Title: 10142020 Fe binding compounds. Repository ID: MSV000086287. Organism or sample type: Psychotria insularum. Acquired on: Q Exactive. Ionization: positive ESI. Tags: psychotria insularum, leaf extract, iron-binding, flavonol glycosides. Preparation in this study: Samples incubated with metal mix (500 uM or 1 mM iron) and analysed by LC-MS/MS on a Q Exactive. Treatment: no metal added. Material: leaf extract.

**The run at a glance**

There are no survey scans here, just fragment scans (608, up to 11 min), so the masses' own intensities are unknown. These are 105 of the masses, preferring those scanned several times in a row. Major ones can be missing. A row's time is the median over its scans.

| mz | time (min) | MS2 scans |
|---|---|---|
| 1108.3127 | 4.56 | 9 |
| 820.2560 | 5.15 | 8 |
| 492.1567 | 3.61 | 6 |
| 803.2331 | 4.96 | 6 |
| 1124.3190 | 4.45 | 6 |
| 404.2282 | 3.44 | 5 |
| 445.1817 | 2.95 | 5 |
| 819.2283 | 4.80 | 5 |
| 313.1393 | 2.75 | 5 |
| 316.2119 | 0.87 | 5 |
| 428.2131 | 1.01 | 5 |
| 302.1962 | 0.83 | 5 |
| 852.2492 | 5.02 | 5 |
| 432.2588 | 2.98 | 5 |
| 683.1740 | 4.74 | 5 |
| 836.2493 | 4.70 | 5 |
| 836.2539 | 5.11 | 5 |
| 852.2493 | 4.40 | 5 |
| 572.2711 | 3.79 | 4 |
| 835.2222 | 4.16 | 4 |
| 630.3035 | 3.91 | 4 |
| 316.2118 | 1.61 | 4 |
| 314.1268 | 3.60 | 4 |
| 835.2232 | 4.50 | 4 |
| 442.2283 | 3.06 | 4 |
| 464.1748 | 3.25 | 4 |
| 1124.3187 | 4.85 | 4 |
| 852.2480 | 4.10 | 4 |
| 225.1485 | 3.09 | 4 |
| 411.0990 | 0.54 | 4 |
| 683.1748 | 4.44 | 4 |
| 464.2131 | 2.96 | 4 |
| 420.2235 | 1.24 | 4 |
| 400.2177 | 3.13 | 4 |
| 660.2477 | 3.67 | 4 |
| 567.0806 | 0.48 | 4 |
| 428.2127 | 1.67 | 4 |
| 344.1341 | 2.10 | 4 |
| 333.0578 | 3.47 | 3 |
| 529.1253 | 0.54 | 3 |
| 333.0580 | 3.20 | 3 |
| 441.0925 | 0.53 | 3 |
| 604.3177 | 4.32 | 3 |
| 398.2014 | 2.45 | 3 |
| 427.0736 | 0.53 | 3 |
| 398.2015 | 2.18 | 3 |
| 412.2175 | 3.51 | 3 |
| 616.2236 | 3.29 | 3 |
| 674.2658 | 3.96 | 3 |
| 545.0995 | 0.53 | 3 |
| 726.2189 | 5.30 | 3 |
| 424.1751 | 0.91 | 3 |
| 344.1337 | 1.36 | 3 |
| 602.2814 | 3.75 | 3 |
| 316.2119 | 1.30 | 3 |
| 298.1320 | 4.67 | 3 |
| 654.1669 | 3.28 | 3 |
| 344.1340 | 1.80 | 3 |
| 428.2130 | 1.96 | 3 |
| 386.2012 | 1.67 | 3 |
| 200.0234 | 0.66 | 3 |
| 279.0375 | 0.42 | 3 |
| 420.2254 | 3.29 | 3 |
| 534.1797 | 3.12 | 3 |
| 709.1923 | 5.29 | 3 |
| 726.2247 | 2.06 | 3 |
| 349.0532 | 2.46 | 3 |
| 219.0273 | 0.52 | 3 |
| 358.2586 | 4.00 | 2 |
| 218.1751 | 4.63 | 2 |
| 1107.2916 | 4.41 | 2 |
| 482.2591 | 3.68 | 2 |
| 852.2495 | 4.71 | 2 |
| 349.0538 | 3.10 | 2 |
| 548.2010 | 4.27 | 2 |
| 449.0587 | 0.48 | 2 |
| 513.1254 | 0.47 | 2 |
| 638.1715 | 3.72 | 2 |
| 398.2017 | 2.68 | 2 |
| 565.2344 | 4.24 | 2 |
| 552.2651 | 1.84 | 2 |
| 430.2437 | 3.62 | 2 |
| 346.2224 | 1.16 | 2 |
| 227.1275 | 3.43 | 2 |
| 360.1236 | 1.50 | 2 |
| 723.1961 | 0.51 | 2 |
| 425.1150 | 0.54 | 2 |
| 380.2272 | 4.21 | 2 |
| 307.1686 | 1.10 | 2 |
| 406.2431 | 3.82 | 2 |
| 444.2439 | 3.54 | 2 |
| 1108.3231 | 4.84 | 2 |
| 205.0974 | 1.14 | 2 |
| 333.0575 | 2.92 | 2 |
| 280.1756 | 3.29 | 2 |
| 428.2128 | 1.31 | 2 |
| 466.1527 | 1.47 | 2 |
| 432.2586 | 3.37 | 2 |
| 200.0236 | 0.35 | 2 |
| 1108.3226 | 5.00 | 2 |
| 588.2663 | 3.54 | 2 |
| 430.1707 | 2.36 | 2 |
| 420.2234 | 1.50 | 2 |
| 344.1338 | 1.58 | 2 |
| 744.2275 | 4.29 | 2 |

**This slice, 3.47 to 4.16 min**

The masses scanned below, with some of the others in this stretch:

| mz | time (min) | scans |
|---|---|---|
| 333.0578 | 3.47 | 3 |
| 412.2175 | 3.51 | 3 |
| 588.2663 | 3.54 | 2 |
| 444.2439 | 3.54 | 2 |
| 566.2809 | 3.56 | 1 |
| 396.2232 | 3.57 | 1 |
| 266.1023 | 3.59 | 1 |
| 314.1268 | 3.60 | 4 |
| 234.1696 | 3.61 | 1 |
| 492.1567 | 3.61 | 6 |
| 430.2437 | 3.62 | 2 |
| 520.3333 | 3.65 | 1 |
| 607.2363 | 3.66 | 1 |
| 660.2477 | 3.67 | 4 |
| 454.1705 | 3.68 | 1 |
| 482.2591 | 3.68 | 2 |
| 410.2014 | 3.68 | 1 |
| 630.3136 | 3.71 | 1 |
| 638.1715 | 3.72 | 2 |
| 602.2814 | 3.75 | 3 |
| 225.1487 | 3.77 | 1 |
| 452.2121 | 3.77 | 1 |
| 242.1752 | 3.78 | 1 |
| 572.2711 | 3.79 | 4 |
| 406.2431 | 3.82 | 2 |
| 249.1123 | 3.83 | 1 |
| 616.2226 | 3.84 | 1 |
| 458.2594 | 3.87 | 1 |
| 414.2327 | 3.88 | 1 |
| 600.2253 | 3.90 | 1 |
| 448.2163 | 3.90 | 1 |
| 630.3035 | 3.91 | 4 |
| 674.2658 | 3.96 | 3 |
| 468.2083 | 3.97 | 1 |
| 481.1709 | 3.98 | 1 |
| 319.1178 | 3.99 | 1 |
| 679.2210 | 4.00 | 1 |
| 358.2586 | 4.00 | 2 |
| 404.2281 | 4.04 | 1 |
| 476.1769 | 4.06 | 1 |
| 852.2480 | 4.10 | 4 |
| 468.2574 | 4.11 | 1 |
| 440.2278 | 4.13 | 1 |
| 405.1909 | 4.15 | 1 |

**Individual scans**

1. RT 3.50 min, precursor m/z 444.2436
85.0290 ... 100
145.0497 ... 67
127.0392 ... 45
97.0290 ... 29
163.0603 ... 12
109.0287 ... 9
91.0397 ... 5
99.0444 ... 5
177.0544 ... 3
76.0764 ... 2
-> C18H38NO11+; most likely C18H34O11 as [M+NH4]+. No structure assigned. Confidence 0.98. Likely class: Fatty Acyls.
Annotated peaks:
- 163.0603: C6H11O5+
- 145.0497: C6H9O4+
- 127.0392: C6H7O3+
- 109.0287: C6H5O2+
- 99.0444: C5H7O2+
- 97.0290: C5H5O2+
- 91.0397: C3H7O3+
- 85.0290: C4H5O2+
Structure candidates for C18H34O11 [M+NH4]+, most likely first:
- CCCCCCOC1OC(CO)C(OC2OC(CO)C(O)C(O)C2O)C(O)C1O 0.25
- CCCCCCOC1OC(COC2OC(CO)C(O)C(O)C2O)C(O)C(O)C1O 0.04
- not listed 0.71

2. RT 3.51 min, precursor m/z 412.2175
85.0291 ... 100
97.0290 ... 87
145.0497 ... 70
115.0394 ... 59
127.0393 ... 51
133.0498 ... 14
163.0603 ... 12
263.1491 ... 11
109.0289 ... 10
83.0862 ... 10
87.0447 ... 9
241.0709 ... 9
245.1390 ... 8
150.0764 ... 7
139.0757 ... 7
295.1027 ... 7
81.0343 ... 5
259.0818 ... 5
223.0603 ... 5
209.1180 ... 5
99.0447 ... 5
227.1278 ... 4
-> Likely 3-Hexenylvicianoside, CCC=CCCOC1OC(COC2OCC(O)C(O)C2O)C(O)C(O)C1O or a close isomer (C17H30O10, [M+NH4]+). Confidence 0.73. Likely class: Fatty Acyls.
Annotated peaks:
- 295.1027: C11H19O9+ (loss of C6H15NO)
- 263.1491: C12H23O6+ (loss of C5H11NO4)
- 245.1390: C12H21O5+ (loss of C5H13NO5)
- 223.0603: C11H11O5+
- 209.1180: C12H17O3+
- 163.0603: C6H11O5+
- 150.0764: C5H12NO4+
- 145.0497: C6H9O4+
- 139.0757: C8H11O2+
- 133.0498: C5H9O4+
- 127.0393: C6H7O3+
- 115.0394: C5H7O3+
- 109.0289: C6H5O2+
- 99.0447: C5H7O2+
- 97.0290: C5H5O2+
- 87.0447: C4H7O2+
- 85.0291: C4H5O2+
- 83.0862: C6H11+
- 81.0343: C5H5O+
Structure candidates for C17H30O10 [M+NH4]+, most likely first:
- 3-Hexenylvicianoside, CCC=CCCOC1OC(COC2OCC(O)C(O)C2O)C(O)C(O)C1O 0.39
- CCC=CCCOC1OC(COC2OC(CO)C(O)C2O)C(O)C(O)C1O 0.09
- CCC=CCCOC1OC(COC2OCC(O)(CO)C2O)C(O)C(O)C1O 0.04
- not listed 0.48

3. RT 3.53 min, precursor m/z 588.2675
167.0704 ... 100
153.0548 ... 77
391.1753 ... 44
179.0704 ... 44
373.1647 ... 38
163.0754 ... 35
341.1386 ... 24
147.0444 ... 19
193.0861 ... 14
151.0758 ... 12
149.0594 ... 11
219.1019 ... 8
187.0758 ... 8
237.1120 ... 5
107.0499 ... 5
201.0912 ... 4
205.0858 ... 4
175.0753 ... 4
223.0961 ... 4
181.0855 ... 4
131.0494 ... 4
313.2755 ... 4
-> C27H42NO13+; most likely C27H38O13 as [M+NH4]+. No structure assigned. Confidence 0.96. Likely class: Lignan glycosides.
Annotated peaks:
- 391.1753: C21H27O7+ (loss of C6H15NO6)
- 237.1120: C13H17O4+
- 219.1019: C13H15O3+
- 205.0858: C12H13O3+
- 201.0912: C13H13O2+
- 193.0861: C11H13O3+
- 187.0758: C12H11O2+
- 179.0704: C10H11O3+
- 167.0704: C9H11O3+
- 163.0754: C10H11O2+
- 153.0548: C8H9O3+
- 151.0758: C9H11O2+
- 149.0594: C9H9O2+
- 147.0444: C9H7O2+
- 107.0499: C7H7O+

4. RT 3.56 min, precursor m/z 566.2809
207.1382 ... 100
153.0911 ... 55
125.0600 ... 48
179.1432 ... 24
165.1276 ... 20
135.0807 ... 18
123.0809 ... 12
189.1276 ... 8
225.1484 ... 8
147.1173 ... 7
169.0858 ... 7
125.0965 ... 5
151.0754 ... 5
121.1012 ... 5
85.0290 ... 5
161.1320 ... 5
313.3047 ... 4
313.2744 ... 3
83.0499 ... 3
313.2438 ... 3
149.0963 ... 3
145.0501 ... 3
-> C25H44NO13+; most likely C25H40O13 as [M+NH4]+. No structure assigned. Confidence 0.75.
Annotated peaks:
- 225.1484: C13H21O3+
- 207.1382: C13H19O2+
- 189.1276: C13H17O+
- 179.1432: C12H19O+
- 169.0858: C9H13O3+
- 165.1276: C11H17O+
- 161.1320: C12H17+
- 153.0911: C9H13O2+
- 151.0754: C9H11O2+
- 147.1173: C11H15+
- 135.0807: C9H11O+
- 125.0965: C8H13O+
- 125.0600: C7H9O2+
- 123.0809: C8H11O+
- 121.1012: C9H13+
- 85.0290: C4H5O2+

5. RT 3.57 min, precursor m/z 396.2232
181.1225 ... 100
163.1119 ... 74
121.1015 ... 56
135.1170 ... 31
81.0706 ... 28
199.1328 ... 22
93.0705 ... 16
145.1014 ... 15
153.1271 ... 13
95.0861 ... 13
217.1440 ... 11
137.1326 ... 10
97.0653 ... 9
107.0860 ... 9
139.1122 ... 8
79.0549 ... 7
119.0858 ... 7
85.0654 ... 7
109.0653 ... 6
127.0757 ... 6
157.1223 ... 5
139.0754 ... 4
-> C17H34NO9+; most likely C17H30O9 as [M+NH4]+. No structure assigned. Confidence 0.99.
Annotated peaks:
- 217.1440: C11H21O4+ (loss of C6H13NO5)
- 199.1328: C11H19O3+ (loss of C6H15NO6)
- 181.1225: C11H17O2+
- 163.1119: C11H15O+
- 157.1223: C9H17O2+
- 153.1271: C10H17O+
- 145.1014: C11H13+
- 139.1122: C9H15O+
- 137.1326: C10H17+
- 135.1170: C10H15+
- 127.0757: C7H11O2+
- 121.1015: C9H13+
- 119.0858: C9H11+
- 109.0653: C7H9O+
- 107.0860: C8H11+
- 97.0653: C6H9O+
- 95.0861: C7H11+
- 93.0705: C7H9+
- 85.0654: C5H9O+
- 81.0706: C6H9+
- 79.0549: C6H7+

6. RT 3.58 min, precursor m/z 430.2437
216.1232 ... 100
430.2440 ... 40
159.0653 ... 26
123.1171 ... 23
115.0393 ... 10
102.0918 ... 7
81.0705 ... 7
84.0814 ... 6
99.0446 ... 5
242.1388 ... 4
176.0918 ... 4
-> [M+H]+ of C21H35NO8, probably COC(=O)CCC(=O)OCCN1C(C)(C)CC(OC(=O)CCC(=O)OC)CC1(C)C. Confidence 0.78.
Annotated peaks:
- 430.2440: C21H36NO8+ (precursor)
- 242.1388: C12H20NO4+ (loss of C9H16O4)
- 216.1232: C10H18NO4+
- 159.0653: C7H11O4+ (piece *CCOC(=O)CCC(=O)OC)
- 123.1171: C9H15+
- 115.0393: C5H7O3+ (piece *C(=O)CCC(=O)OC)
- 102.0918: C5H12NO+
- 99.0446: C5H7O2+
- 84.0814: C5H10N+ tetrahydropyridinium (piperidine type)
- 81.0705: C6H9+
Structure candidates for C21H35NO8 [M+H]+, most likely first:
- COC(=O)CCC(=O)OCCN1C(C)(C)CC(OC(=O)CCC(=O)OC)CC1(C)C 0.78
- not listed 0.22

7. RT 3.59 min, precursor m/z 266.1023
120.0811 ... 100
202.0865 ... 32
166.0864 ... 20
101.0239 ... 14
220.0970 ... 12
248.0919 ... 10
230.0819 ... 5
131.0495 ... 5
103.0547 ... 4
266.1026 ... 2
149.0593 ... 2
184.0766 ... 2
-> [M+H]+ of C13H15NO5, probably N-succinyl-phenylalanine, O=C(O)CCC(=O)NC(Cc1ccccc1)C(=O)O. Confidence 0.74. Likely class: Carboxylic acids and derivatives.
Annotated peaks:
- 266.1026: C13H16NO5+ (precursor)
- 248.0919: C13H14NO4+ (loss of H2O)
- 230.0819: C13H12NO3+ (loss of 2 H2O)
- 220.0970: C12H14NO3+ (loss of CH2O2)
- 202.0865: C12H12NO2+ (loss of CH2O2 + H2O)
- 166.0864: C9H12NO2+ (piece *NC(Cc1ccccc1)C(=O)O)
- 131.0495: C9H7O+ (loss of C4H9NO4)
- 120.0811: C8H10N+ phenylalanine immonium
- 101.0239: C4H5O3+ (piece *C(=O)CCC(=O)O)
Structure candidates for C13H15NO5 [M+H]+, most likely first:
- N-succinyl-phenylalanine, O=C(O)CCC(=O)NC(Cc1ccccc1)C(=O)O 0.74
- not listed 0.26

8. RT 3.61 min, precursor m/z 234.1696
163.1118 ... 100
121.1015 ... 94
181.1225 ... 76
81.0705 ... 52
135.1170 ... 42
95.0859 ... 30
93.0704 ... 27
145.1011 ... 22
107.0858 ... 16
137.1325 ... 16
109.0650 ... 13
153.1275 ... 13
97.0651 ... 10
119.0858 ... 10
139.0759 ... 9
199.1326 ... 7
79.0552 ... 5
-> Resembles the [M+H]+ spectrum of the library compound (NC(CCCCCC(=O)O)CCCCC(=O)O, m/z 246.1700); the precursor differs by -C. Formula C11H23NO4, [M+H]+. Treat the relationship as a lead only.
Annotated peaks:
- 199.1326: C11H19O3+ (loss of H2O + NH3)
- 181.1225: C11H17O2+ (loss of 2 H2O + NH3)
- 163.1118: C11H15O+
- 153.1275: C10H17O+
- 145.1011: C11H13+
- 135.1170: C10H15+
- 121.1015: C9H13+
- 119.0858: C9H11+
- 109.0650: C7H9O+
- 107.0858: C8H11+
- 97.0651: C6H9O+
- 95.0859: C7H11+
- 93.0704: C7H9+
- 81.0705: C6H9+
- 79.0552: C6H7+

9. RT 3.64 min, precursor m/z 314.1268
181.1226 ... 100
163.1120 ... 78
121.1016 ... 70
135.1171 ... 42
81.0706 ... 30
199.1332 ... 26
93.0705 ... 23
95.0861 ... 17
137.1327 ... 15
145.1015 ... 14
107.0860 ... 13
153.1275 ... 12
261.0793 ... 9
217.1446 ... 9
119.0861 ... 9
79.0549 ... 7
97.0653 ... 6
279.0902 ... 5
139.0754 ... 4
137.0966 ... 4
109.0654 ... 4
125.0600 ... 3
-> C11H24NO7S+; most likely C11H20O7S as [M+NH4]+. No structure assigned. Confidence 0.78.
Annotated peaks:
- 279.0902: C11H19O6S+ (loss of H2O + NH3)
- 261.0793: C11H17O5S+ (loss of 2 H2O + NH3)
- 217.1446: C11H21O4+ (loss of H3NO3S)
- 163.1120: C11H15O+
- 153.1275: C10H17O+
- 145.1015: C11H13+
- 139.0754: C8H11O2+
- 137.1327: C10H17+
- 137.0966: C9H13O+
- 135.1171: C10H15+
- 121.1016: C9H13+
- 119.0861: C9H11+
- 107.0860: C8H11+
- 97.0653: C6H9O+
- 95.0861: C7H11+
- 93.0705: C7H9+
- 81.0706: C6H9+
- 79.0549: C6H7+

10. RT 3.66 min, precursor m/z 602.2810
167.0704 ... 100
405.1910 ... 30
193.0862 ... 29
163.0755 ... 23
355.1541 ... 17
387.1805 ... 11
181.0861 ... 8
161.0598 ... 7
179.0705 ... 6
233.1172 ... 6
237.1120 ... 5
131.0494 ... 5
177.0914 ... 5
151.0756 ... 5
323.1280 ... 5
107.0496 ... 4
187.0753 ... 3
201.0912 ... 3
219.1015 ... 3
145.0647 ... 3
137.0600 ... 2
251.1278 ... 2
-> Tentatively COc1cc(CC(CO)C(COC2OC(CO)C(O)C(O)C2O)Cc2cc(OC)c(O)c(OC)c2)cc(OC)c1O or a related isomer (C28H40O13, [M+NH4]+). Confidence 0.51. Likely class: Lignan glycosides.
Annotated peaks:
- 405.1910: C22H29O7+ (loss of C6H15NO6)
- 323.1280: C20H19O4+
- 237.1120: C13H17O4+
- 233.1172: C14H17O3+
- 193.0862: C11H13O3+
- 181.0861: C10H13O3+
- 179.0705: C10H11O3+
- 177.0914: C11H13O2+
- 167.0704: C9H11O3+
- 163.0755: C10H11O2+
- 161.0598: C10H9O2+
- 151.0756: C9H11O2+
- 131.0494: C9H7O+
Structure candidates for C28H40O13 [M+NH4]+, most likely first:
- COc1cc(CC(CO)C(COC2OC(CO)C(O)C(O)C2O)Cc2cc(OC)c(O)c(OC)c2)cc(OC)c1O 0.23
- COCC(Cc1cc(OC)c(O)c(OC)c1)C(COC1OC(CO)C(O)C(O)C1O)Cc1cc(O)c(O)c(OC)c1 0.04
- COc1cc(CC(CO)C(CO)Cc2cc(OC)c(OC3OC(CO)C(O)C(O)C3O)c(OC)c2)cc(OC)c1O 0.03
- not listed 0.70

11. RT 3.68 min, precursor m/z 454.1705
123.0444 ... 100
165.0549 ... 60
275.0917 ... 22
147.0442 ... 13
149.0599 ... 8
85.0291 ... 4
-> C21H28NO10+; most likely C21H24O10 as [M+NH4]+. No structure assigned. Confidence 0.73. Likely class: Flavonoids.
Annotated peaks:
- 275.0917: C15H15O5+ (loss of C6H13NO5)
- 165.0549: C9H9O3+
- 149.0599: C9H9O2+
- 147.0442: C9H7O2+
- 123.0444: C7H7O2+

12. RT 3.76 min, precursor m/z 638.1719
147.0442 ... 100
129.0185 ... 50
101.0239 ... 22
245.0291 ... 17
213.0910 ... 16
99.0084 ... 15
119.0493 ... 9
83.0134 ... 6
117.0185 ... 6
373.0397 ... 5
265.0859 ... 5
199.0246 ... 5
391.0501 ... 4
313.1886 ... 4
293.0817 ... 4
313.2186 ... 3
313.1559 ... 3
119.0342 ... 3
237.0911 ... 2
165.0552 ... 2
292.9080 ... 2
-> Tentative formulas, best first: C28H32NO16+, score 0.60. Assuming C28H32NO16+: assigned product ions: 391.0501 C14H15O13+, 373.0397 C14H13O12+, 265.0859 C17H13O3+, 245.0291 C9H9O8+, 213.0910 C14H13O2+, 199.0246 C8H7O6+, 147.0442 C9H7O2+, 129.0185 C5H5O4+, 119.0493 C8H7O+, 117.0185 C4H5O4+, 101.0239 C4H5O3+, 99.0084 C4H3O3+, 83.0134 C4H3O2+. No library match.

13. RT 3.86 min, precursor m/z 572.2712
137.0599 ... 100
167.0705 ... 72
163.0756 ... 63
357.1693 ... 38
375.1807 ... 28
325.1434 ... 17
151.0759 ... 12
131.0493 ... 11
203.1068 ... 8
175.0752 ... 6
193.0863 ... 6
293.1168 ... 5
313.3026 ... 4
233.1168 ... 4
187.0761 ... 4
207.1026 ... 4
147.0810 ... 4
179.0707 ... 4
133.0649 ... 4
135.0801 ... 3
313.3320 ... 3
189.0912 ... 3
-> C27H42NO12+; most likely C27H38O12 as [M+NH4]+. No structure assigned. Confidence 1.00. Likely class: Lignan glycosides.
Annotated peaks:
- 375.1807: C21H27O6+ (loss of C6H15NO6)
- 293.1168: C19H17O3+
- 233.1168: C14H17O3+
- 207.1026: C12H15O3+
- 203.1068: C13H15O2+
- 193.0863: C11H13O3+
- 187.0761: C12H11O2+
- 175.0752: C11H11O2+
- 167.0705: C9H11O3+
- 163.0756: C10H11O2+
- 151.0759: C9H11O2+
- 137.0599: C8H9O2+
- 131.0493: C9H7O+
Structure candidates for C27H38O12 [M+NH4]+, most likely first:
- COc1cc(CC(COC2OC(CO)C(O)C(O)C2O)C(CO)Cc2cc(OC)c(O)c(OC)c2)ccc1O (in silico) 0.11
- COc1cc(CC(CO)C(COC2OC(CO)C(O)C(O)C2O)Cc2cc(OC)c(O)c(OC)c2)ccc1O (in silico) 0.06
- not listed 0.83

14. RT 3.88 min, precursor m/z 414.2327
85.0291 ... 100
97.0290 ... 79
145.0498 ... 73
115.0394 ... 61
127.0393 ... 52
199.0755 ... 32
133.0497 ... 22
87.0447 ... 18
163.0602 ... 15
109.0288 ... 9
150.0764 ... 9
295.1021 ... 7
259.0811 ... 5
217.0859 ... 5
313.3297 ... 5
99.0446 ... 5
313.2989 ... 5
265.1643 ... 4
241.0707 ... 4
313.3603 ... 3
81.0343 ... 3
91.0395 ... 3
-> Tentatively hexyl 6-O-pentopyranosylhexopyranoside, CCCCCCOC1OC(COC2OCC(O)C(O)C2O)C(O)C(O)C1O or a related isomer (C17H32O10, [M+NH4]+). Confidence 0.53. Likely class: Fatty Acyls.
Annotated peaks:
- 265.1643: C12H25O6+ (loss of C5H11NO4)
- 217.0859: C13H13O3+
- 199.0755: C13H11O2+
- 163.0602: C6H11O5+
- 150.0764: C5H12NO4+
- 145.0498: C6H9O4+
- 133.0497: C5H9O4+
- 127.0393: C6H7O3+
- 115.0394: C5H7O3+
- 109.0288: C6H5O2+
- 99.0446: C5H7O2+
- 97.0290: C5H5O2+
- 87.0447: C4H7O2+
- 85.0291: C4H5O2+
Structure candidates for C17H32O10 [M+NH4]+, most likely first:
- hexyl 6-O-pentopyranosylhexopyranoside, CCCCCCOC1OC(COC2OCC(O)C(O)C2O)C(O)C(O)C1O 0.42
- 1-Hexanol arabinosylglucoside, CCCCCCOC1OC(COC2OC(CO)C(O)C2O)C(O)C(O)C1O 0.09
- not listed 0.49

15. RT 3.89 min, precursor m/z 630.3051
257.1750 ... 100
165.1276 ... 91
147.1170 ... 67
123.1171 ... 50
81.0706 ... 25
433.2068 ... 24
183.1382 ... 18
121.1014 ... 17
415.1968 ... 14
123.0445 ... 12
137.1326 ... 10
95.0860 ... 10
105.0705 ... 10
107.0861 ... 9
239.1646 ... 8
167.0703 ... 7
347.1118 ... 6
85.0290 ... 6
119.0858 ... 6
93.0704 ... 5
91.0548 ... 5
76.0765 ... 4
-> Low-mass fragments fit 147.1170 C11H15+, 137.1326 C10H17+, 123.1171 C9H15+, 121.1014 C9H13+, 119.0858 C9H11+, 107.0861 C8H11+, 105.0705 C8H9+, 95.0860 C7H11+, 85.0290 C4H5O2+, 81.0706 C6H9+. Tentative formulas, best first: C30H49NO11P+, score 0.23. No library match.

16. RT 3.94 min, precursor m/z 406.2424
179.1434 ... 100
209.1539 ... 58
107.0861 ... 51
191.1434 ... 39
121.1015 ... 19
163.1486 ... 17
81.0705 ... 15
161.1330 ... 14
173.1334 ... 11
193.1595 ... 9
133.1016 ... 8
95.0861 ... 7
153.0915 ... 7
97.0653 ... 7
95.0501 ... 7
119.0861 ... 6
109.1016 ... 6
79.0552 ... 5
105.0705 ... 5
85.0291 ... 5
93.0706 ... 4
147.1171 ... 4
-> C19H36NO8+; most likely C19H32O8 as [M+NH4]+. No structure assigned. Confidence 0.98.
Annotated peaks:
- 209.1539: C13H21O2+ (loss of C6H15NO6)
- 193.1595: C13H21O+
- 191.1434: C13H19O+
- 179.1434: C12H19O+
- 173.1334: C13H17+
- 163.1486: C12H19+
- 161.1330: C12H17+
- 153.0915: C9H13O2+
- 147.1171: C11H15+
- 133.1016: C10H13+
- 121.1015: C9H13+
- 119.0861: C9H11+
- 109.1016: C8H13+
- 107.0861: C8H11+
- 105.0705: C8H9+
- 97.0653: C6H9O+
- 95.0861: C7H11+
- 95.0501: C6H7O+
- 93.0706: C7H9+
- 85.0291: C4H5O2+
- 81.0705: C6H9+
- 79.0552: C6H7+

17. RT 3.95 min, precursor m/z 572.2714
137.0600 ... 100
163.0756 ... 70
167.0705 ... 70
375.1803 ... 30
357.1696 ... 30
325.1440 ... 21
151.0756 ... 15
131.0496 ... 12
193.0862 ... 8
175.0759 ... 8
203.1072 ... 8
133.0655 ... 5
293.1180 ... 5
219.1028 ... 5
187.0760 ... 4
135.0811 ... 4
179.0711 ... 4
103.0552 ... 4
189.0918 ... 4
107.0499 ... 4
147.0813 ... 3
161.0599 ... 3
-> C27H42NO12+; most likely C27H38O12 as [M+NH4]+. No structure assigned. Confidence 1.00.
Annotated peaks:
- 375.1803: C21H27O6+ (loss of C6H15NO6)
- 293.1180: C19H17O3+
- 219.1028: C13H15O3+
- 203.1072: C13H15O2+
- 193.0862: C11H13O3+
- 187.0760: C12H11O2+
- 175.0759: C11H11O2+
- 167.0705: C9H11O3+
- 163.0756: C10H11O2+
- 151.0756: C9H11O2+
- 137.0600: C8H9O2+
- 133.0655: C9H9O+
- 131.0496: C9H7O+
Structure candidates for C27H38O12 [M+NH4]+, most likely first:
- COc1cc(CC(COC2OC(CO)C(O)C(O)C2O)C(CO)Cc2cc(OC)c(O)c(OC)c2)ccc1O (in silico) 0.11
- COc1cc(CC(CO)C(COC2OC(CO)C(O)C(O)C2O)Cc2cc(OC)c(O)c(OC)c2)ccc1O (in silico) 0.06
- not listed 0.83

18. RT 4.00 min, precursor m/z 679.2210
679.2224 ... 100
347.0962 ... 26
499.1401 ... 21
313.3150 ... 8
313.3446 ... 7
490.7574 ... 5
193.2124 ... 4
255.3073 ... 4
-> Tentative composition C30H40NaO16+. Confidence 0.71.
Annotated peaks:
- 679.2224: C30H40NaO16+ (precursor)
- 347.0962: C12H20NaO10+

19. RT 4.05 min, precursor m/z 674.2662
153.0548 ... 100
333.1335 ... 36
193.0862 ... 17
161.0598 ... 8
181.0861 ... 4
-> C30H44NO16+; most likely C30H40O16 as [M+NH4]+. No structure assigned. Confidence 0.98. Likely class: Flavonoids.
Annotated peaks:
- 333.1335: C18H21O6+
- 193.0862: C11H13O3+
- 181.0861: C10H13O3+
- 161.0598: C10H9O2+
- 153.0548: C8H9O3+

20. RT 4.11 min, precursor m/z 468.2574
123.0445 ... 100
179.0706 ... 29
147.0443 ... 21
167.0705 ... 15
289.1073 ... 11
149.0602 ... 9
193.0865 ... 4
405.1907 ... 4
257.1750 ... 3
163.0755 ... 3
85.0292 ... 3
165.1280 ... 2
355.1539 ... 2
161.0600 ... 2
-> Tentative composition C24H38NO8+. Confidence 0.58.
Annotated peaks:
- 179.0706: C10H11O3+
- 167.0705: C9H11O3+
- 149.0602: C9H9O2+
- 147.0443: C9H7O2+
- 123.0445: C7H7O2+

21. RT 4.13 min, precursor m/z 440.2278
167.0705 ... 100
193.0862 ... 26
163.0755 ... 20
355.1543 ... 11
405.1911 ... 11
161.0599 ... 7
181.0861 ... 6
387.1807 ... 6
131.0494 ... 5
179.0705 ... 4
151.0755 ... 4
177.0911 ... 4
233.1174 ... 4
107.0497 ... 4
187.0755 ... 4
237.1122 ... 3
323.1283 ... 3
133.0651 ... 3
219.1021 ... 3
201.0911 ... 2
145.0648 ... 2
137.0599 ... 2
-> Tentatively 5,5'-Dimethoxysecoisolariciresinol, COc1cc(CC(CO)C(CO)Cc2cc(OC)c(O)c(OC)c2)cc(OC)c1O (C22H30O8, [M+NH4]+). Confidence 0.54. Likely class: Dibenzylbutane lignans.
Annotated peaks:
- 405.1911: C22H29O7+ (loss of H2O + NH3)
- 387.1807: C22H27O6+ (loss of 2 H2O + NH3)
- 355.1543: C21H23O5+
- 193.0862: C11H13O3+
- 181.0861: C10H13O3+
- 179.0705: C10H11O3+
- 177.0911: C11H13O2+
- 167.0705: C9H11O3+
- 163.0755: C10H11O2+
- 161.0599: C10H9O2+
- 151.0755: C9H11O2+
- 131.0494: C9H7O+
Structure candidates for C22H30O8 [M+NH4]+, most likely first:
- 5,5'-Dimethoxysecoisolariciresinol, COc1cc(CC(CO)C(CO)Cc2cc(OC)c(O)c(OC)c2)cc(OC)c1O 0.54
- not listed 0.46

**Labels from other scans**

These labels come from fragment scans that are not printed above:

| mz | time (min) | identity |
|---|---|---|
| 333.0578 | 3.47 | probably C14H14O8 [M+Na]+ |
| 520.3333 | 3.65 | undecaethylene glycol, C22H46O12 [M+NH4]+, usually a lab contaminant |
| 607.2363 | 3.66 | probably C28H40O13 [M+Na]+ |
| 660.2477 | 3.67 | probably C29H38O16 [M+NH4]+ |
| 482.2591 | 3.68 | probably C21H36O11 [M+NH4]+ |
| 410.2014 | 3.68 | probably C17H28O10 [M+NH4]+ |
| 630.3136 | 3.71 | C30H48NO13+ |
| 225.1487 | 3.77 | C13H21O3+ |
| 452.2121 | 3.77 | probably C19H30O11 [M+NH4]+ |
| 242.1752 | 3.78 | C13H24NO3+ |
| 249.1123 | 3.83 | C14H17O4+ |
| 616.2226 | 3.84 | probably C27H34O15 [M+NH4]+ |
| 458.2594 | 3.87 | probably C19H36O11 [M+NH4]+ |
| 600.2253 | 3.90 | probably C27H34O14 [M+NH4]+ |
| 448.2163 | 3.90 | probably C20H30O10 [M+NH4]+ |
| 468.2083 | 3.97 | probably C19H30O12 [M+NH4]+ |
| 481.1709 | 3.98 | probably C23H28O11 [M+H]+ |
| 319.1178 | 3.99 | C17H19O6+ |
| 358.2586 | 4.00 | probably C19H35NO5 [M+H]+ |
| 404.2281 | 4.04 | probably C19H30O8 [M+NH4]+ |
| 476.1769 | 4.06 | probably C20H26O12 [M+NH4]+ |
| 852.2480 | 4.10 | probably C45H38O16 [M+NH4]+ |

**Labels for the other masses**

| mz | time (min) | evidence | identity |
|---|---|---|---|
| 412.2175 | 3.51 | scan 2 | likely 3-Hexenylvicianoside or an isomer, C17H30O10 [M+NH4]+ |
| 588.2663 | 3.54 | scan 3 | probably C27H38O13 [M+NH4]+ |
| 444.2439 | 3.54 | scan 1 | probably C18H34O11 [M+NH4]+ |
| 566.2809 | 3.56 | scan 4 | probably C25H40O13 [M+NH4]+ |
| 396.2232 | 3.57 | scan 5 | probably C17H30O9 [M+NH4]+ |
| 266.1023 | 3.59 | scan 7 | likely N-succinyl-phenylalanine, C13H15NO5 [M+H]+ |
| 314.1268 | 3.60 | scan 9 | probably C11H20O7S [M+NH4]+ |
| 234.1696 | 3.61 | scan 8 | probably C11H23NO4 [M+H]+ |
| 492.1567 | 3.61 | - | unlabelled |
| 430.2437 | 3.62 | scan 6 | likely COC(=O)CCC(=O)OCCN1C(C)(C)CC(OC(=O)CCC(=O)OC)CC1(C)C, C21H35NO8 [M+H]+, usually a lab contaminant |
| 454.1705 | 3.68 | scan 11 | probably C21H24O10 [M+NH4]+ |
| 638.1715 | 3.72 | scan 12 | unlabelled |
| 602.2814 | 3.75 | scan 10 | tentatively COc1cc(CC(CO)C(COC2OC(CO)C(O)C(O)C2O)Cc2cc(OC)c(O)c(OC)c2)cc(OC)c1O or an isomer, C28H40O13 [M+NH4]+ |
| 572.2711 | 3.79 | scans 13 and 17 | probably C27H38O12 [M+NH4]+ |
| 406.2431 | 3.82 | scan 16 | probably C19H32O8 [M+NH4]+ |
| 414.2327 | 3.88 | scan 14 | tentatively hexyl 6-O-pentopyranosylhexopyranoside or an isomer, C17H32O10 [M+NH4]+ |
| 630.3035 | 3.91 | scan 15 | unlabelled |
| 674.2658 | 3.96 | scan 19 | probably C30H40O16 [M+NH4]+ |
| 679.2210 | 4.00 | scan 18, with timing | probably [M+Na]+ of the molecule that gives 674.2658 (C30H40O16) |
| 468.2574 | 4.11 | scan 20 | tentatively C24H38NO8+ |
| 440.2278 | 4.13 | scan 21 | tentatively 5,5'-Dimethoxysecoisolariciresinol, C22H30O8 [M+NH4]+ |
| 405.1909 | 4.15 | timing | probably [M+H-H2O]+ of the molecule that gives 440.2278 (tentatively 5,5'-Dimethoxysecoisolariciresinol) |

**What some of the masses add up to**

- At 3.96 min, 2 masses probably come from one molecule, C30H40O16: 674.2658 [M+NH4]+ and 679.2210 [M+Na]+.
- At 4.13 min, 2 masses probably come from one molecule, tentatively 5,5'-Dimethoxysecoisolariciresinol (C22H30O8): 440.2278 [M+NH4]+ and 405.1909 [M+H-H2O]+.